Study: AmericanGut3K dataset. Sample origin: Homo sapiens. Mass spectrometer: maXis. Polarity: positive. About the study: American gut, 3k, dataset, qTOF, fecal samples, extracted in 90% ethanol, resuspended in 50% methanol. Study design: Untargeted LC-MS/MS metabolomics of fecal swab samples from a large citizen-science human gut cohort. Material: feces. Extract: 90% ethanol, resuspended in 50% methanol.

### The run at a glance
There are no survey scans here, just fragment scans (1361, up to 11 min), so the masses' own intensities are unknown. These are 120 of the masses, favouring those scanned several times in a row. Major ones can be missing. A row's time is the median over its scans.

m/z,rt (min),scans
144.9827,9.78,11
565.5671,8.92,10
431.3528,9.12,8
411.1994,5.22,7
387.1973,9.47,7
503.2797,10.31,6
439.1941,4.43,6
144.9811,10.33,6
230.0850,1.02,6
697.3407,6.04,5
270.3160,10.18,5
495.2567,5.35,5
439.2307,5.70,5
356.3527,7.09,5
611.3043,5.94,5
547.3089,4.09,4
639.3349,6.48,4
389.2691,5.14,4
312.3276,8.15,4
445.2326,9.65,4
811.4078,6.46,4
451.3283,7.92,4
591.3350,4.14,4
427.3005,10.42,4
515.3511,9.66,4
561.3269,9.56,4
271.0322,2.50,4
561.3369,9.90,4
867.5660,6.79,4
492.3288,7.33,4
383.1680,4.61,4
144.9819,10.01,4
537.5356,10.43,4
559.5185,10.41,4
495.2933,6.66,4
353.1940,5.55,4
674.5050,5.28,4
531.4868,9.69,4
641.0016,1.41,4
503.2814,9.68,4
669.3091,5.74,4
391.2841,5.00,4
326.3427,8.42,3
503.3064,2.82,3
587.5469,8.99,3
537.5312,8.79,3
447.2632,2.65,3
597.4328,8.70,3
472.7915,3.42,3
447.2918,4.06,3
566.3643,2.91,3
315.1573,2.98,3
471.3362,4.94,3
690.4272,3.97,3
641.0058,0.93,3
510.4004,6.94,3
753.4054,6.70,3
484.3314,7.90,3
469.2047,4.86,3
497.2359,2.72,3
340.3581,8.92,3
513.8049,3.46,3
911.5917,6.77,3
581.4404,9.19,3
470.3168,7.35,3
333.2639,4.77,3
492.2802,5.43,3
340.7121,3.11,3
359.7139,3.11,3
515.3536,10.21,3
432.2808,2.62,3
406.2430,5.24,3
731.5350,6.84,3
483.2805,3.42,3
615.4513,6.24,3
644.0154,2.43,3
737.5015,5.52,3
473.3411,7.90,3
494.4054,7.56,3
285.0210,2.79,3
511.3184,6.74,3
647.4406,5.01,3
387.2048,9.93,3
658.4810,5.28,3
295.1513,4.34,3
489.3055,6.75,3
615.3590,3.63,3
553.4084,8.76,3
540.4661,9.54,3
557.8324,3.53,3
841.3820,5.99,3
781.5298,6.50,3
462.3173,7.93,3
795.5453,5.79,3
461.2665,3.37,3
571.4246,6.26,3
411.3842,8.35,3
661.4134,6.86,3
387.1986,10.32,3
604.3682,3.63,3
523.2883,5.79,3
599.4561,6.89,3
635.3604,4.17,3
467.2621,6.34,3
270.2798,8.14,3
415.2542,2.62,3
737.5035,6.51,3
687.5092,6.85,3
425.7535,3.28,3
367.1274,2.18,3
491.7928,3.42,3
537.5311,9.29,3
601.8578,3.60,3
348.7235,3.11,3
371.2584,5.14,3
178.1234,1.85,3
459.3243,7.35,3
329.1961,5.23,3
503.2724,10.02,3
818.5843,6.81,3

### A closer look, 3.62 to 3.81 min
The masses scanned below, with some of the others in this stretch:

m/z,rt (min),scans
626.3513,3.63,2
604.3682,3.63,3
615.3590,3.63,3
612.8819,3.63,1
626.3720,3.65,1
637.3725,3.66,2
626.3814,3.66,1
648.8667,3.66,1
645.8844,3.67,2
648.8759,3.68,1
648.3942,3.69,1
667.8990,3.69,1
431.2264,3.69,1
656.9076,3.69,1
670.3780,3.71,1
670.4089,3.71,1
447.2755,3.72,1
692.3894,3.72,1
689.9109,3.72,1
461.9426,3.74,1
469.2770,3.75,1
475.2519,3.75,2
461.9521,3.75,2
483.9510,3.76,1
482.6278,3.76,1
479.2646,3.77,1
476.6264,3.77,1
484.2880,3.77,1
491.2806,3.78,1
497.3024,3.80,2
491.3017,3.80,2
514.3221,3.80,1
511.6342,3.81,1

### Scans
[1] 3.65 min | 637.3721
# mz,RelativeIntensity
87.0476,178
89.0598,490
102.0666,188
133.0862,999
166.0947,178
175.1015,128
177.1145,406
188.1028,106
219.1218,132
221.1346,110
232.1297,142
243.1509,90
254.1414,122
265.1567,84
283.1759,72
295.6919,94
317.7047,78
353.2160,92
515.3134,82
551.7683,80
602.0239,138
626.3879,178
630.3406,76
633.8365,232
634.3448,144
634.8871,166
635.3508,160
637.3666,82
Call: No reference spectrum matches. Formula: undetermined. Low-mass fragments fit 133.0862 C6H13O3+, 89.0598 C4H9O2+.

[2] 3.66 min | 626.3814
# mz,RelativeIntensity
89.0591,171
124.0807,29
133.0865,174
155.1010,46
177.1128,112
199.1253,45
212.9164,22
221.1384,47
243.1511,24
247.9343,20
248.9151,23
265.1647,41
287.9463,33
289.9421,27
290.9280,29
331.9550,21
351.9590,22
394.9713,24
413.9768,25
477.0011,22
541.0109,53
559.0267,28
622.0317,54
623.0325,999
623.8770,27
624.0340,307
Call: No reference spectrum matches. Formula: undetermined. Low-mass fragments fit 133.0865 C6H13O3+, 89.0591 C4H9O2+.

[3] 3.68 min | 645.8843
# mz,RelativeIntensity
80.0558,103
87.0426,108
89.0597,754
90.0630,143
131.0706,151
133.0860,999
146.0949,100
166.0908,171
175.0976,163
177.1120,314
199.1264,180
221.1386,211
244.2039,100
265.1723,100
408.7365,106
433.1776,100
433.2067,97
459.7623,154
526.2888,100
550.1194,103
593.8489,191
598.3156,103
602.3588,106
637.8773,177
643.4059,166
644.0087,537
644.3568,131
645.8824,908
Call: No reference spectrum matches. Formula: undetermined. Low-mass fragments fit 133.0860 C6H13O3+, 131.0706 C6H11O3+, 89.0597 C4H9O2+.

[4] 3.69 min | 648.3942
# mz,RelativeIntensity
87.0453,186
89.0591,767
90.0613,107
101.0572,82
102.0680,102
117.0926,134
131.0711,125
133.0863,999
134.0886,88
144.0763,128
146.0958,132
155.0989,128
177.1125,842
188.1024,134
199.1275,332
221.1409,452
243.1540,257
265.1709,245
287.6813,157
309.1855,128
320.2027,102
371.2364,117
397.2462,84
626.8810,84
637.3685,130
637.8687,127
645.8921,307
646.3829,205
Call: Tentative composition C32H58NO12+. This scan alone may not settle the call.
Peak formulas, by exact mass: 89.0591 = C4H9O2+; 133.0863 = C6H13O3+; 146.0958 = C10H12N+; 177.1125 = C8H17O4+; 221.1409 = C13H19NO2+•; 309.1855 = C21H25O2+

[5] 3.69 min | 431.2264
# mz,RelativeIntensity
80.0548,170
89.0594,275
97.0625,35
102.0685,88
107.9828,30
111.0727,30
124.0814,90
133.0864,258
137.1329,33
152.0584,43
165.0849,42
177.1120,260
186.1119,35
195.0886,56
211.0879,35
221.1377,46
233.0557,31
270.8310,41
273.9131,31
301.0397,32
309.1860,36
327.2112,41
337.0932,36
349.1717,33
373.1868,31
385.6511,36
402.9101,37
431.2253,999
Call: Ion C19H36NaO9+, likely [M+Na]+ of C19H36O9; structure open. This ion alone may not settle the call.
Peak formulas, by exact mass: 89.0594 = C4H9O2+; 97.0625 = C4H10NaO+; 133.0864 = C6H13O3+; 137.1329 = C10H17+; 177.1120 = C8H17O4+; 221.1377 = C10H21O5+; 431.2253 = C19H36NaO9+ precursor

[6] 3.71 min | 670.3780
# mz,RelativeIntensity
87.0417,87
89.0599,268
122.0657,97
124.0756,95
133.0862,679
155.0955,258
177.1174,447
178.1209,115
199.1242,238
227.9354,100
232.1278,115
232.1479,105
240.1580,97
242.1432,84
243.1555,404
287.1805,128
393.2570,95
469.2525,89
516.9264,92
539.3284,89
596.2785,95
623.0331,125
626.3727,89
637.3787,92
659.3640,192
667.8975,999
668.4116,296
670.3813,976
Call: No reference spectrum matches. Formula: undetermined. Low-mass fragments fit 133.0862 C6H13O3+, 89.0599 C4H9O2+.

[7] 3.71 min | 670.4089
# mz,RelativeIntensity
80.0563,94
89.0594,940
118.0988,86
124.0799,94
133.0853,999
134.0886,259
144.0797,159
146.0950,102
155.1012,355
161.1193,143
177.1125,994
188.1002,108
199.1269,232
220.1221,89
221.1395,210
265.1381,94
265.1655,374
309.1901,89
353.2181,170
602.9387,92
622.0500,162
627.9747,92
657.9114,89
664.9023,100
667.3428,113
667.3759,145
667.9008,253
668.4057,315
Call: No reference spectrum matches. Formula: undetermined. Low-mass fragments fit 144.0797 C10H10N+, 89.0594 C4H9O2+.

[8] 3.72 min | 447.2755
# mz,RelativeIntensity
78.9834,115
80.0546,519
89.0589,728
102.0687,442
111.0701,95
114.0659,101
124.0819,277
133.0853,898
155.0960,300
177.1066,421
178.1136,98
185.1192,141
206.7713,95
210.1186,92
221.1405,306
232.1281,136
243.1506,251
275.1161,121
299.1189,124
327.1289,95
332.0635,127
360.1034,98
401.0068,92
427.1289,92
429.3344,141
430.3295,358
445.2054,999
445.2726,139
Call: Tentative composition C26H39O6+. This scan alone may not settle the call. Much of the strong signal is not assigned to this ion.

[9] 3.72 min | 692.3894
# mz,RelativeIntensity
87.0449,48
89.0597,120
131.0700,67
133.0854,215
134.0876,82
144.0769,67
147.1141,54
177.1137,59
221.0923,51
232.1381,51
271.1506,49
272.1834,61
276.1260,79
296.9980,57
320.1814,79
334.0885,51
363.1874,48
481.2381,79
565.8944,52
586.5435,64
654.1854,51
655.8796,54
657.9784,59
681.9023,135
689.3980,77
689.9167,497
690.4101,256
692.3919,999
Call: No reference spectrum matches. Formula: undetermined. Low-mass fragments fit 89.0597 C4H9O2+, 87.0449 C4H7O2+.

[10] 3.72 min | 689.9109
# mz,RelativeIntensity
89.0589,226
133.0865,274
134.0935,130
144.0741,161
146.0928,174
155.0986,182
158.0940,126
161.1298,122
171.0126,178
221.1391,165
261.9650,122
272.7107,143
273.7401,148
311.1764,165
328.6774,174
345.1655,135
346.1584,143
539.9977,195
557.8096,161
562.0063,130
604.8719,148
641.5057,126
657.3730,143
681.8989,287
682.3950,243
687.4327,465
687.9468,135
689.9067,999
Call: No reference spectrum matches. Formula: undetermined. Low-mass fragments fit 133.0865 C6H13O3+, 89.0589 C4H9O2+.

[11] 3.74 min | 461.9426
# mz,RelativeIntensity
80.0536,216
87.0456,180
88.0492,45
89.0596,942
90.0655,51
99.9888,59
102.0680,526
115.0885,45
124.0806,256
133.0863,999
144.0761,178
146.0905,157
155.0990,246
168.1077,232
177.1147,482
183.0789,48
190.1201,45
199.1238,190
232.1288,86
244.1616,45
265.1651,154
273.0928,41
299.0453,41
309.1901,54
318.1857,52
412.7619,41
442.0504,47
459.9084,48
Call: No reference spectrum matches. Formula: undetermined. Low-mass fragments fit 144.0761 C5H10N3O2+, 133.0863 C6H13O3+, 89.0596 C4H9O2+.

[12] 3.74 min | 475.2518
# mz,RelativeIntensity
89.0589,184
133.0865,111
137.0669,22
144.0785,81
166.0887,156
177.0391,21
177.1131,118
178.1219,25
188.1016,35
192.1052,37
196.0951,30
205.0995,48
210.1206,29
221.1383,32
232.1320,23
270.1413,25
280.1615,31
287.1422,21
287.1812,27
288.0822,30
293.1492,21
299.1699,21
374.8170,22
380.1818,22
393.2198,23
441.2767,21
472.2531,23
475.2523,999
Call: Tentative composition C21H40NaO10+. This ion alone may not settle the call.

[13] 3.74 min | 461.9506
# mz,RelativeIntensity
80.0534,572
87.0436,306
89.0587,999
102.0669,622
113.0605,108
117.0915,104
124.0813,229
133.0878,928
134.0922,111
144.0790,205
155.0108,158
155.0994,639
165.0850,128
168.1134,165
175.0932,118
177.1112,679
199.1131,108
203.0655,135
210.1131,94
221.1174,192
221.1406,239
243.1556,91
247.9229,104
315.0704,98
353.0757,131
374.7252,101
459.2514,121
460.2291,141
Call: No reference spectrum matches. Formula: undetermined. Low-mass fragments fit 117.0915 C6H13O2+, 113.0605 C6H9O2+, 89.0587 C4H9O2+, 87.0436 C4H7O2+.

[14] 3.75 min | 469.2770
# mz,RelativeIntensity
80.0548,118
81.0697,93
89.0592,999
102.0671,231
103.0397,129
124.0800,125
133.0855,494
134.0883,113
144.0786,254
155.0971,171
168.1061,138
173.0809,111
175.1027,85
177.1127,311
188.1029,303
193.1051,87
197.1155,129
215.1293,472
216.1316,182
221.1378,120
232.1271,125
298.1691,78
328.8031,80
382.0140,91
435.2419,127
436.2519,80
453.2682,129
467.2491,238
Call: Tentative composition C25H41O8+. This scan alone may not settle the call.
Peak formulas, by exact mass: 81.0697 = C6H9+; 89.0592 = C4H9O2+; 103.0397 = C4H7O3+; 133.0855 = C6H13O3+; 173.0809 = C8H13O4+; 177.1127 = C8H17O4+; 221.1378 = C10H21O5+

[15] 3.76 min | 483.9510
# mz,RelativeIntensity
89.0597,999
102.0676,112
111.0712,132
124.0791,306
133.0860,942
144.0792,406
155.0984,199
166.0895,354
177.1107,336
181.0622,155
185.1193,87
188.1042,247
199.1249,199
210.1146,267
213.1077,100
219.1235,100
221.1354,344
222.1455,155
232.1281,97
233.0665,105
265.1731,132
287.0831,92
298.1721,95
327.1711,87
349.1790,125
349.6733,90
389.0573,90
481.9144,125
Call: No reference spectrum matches. Formula: undetermined. Low-mass fragments fit 133.0860 C6H13O3+, 89.0597 C4H9O2+.

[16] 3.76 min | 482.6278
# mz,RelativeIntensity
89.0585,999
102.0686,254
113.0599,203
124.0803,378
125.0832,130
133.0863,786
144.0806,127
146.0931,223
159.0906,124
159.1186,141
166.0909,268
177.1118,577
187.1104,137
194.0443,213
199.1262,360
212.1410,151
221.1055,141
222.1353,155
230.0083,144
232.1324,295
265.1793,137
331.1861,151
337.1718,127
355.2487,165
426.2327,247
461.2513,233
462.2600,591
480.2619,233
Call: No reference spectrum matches. Formula: undetermined. Low-mass fragments fit 159.0906 C10H11N2+, 144.0806 C10H10N+, 133.0863 C6H13O3+, 113.0599 C6H9O2+, 89.0585 C4H9O2+.

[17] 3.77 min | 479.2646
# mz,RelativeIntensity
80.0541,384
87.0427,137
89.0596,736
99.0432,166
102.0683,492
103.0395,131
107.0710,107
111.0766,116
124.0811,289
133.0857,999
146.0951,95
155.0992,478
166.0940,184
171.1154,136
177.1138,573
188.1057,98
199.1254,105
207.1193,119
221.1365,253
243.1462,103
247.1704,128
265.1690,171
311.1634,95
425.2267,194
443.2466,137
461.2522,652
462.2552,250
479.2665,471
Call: Ion C26H39O8+, likely [M+H]+ of C26H38O8; structure open. This scan alone may not settle the call.
Peak formulas, by exact mass: 89.0596 = C4H9O2+; 99.0432 = C5H7O2+; 103.0395 = C4H7O3+; 107.0710 = C4H11O3+; 133.0857 = C6H13O3+; 171.1154 = C13H15+; 221.1365 = C10H21O5+; 461.2522 = C26H37O7+ loss of H2O; 479.2665 = C26H39O8+ precursor

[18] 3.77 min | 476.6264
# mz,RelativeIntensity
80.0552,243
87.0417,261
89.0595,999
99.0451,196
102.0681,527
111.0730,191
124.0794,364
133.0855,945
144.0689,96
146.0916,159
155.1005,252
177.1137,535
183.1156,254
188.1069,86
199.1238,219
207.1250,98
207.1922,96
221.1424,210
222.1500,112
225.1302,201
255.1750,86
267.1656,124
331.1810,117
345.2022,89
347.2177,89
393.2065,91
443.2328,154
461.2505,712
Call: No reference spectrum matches. Formula: undetermined. Low-mass fragments fit 146.0916 C5H12N3O2+, 89.0595 C4H9O2+.

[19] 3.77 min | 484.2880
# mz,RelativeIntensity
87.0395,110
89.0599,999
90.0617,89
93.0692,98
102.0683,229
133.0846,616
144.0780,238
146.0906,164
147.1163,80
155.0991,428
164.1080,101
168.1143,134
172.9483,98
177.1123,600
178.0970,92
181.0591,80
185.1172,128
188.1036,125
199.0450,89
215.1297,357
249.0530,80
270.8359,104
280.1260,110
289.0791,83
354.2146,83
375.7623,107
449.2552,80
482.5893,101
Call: [M+H]+ of C20H41N3O10; best candidate, uncertain: [N-]=[N+]=NCCOCCOCCOCCOCCOCCOCCOCCOCCOCCO. This scan alone may not settle the call.
Peak formulas, by exact mass: 89.0599 = C4H9O2+; 93.0692 = C7H9+; 147.1163 = C11H15+; 177.1123 = C8H17O4+; 178.0970 = C9H12N3O+; 185.1172 = C10H17O3+; 199.0450 = C5H11O8+; 215.1297 = C14H17NO+•
Structure candidates for C20H41N3O10 [M+H]+, most likely first: 0.66 [N-]=[N+]=NCCOCCOCCOCCOCCOCCOCCOCCOCCOCCO; 0.34 something else

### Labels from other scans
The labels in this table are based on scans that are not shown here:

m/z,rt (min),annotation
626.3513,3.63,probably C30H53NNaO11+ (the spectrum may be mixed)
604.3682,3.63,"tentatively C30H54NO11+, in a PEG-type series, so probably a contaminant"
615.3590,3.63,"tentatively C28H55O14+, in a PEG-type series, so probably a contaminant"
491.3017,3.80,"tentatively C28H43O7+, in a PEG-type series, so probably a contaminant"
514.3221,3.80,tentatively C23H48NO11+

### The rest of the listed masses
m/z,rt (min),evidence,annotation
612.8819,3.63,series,"likely a PEG-type polymer or detergent, one of a series 44.026 Da apart in neutral mass"
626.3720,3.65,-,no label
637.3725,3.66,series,"likely a PEG-type polymer or detergent, one of a series 44.026 Da apart in neutral mass"
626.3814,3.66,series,"likely a PEG-type polymer or detergent, one of a series 44.026 Da apart in neutral mass"
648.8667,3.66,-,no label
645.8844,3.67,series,"likely a PEG-type polymer or detergent, one of a series 44.026 Da apart in neutral mass"
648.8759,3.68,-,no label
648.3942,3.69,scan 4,"tentatively C32H58NO12+, in a PEG-type series, so probably a contaminant"
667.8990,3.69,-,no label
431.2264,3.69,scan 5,probably C19H36O9 [M+Na]+
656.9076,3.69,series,"likely a PEG-type polymer or detergent, one of a series 44.026 Da apart in neutral mass"
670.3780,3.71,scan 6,no label
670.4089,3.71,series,"likely a PEG-type polymer or detergent, one of a series 44.026 Da apart in neutral mass"
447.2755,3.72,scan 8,"tentatively C26H39O6+ (the spectrum may be mixed), in a PEG-type series, so probably a contaminant"
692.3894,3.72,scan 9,no label
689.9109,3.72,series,"likely a PEG-type polymer or detergent, one of a series 44.026 Da apart in neutral mass"
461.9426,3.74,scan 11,no label
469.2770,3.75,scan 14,tentatively C25H41O8+
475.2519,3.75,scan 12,tentatively C21H40NaO10+
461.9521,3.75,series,"likely a PEG-type polymer or detergent, one of a series 44.026 Da apart in neutral mass"
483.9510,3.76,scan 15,no label
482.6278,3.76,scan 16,no label
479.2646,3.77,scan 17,probably C26H38O8 [M+H]+
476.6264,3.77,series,"likely a PEG-type polymer or detergent, one of a series 44.026 Da apart in neutral mass"
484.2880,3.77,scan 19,"tentatively [N-]=[N+]=NCCOCCOCCOCCOCCOCCOCCOCCOCCOCCO, C20H41N3O10 [M+H]+, usually a lab contaminant"
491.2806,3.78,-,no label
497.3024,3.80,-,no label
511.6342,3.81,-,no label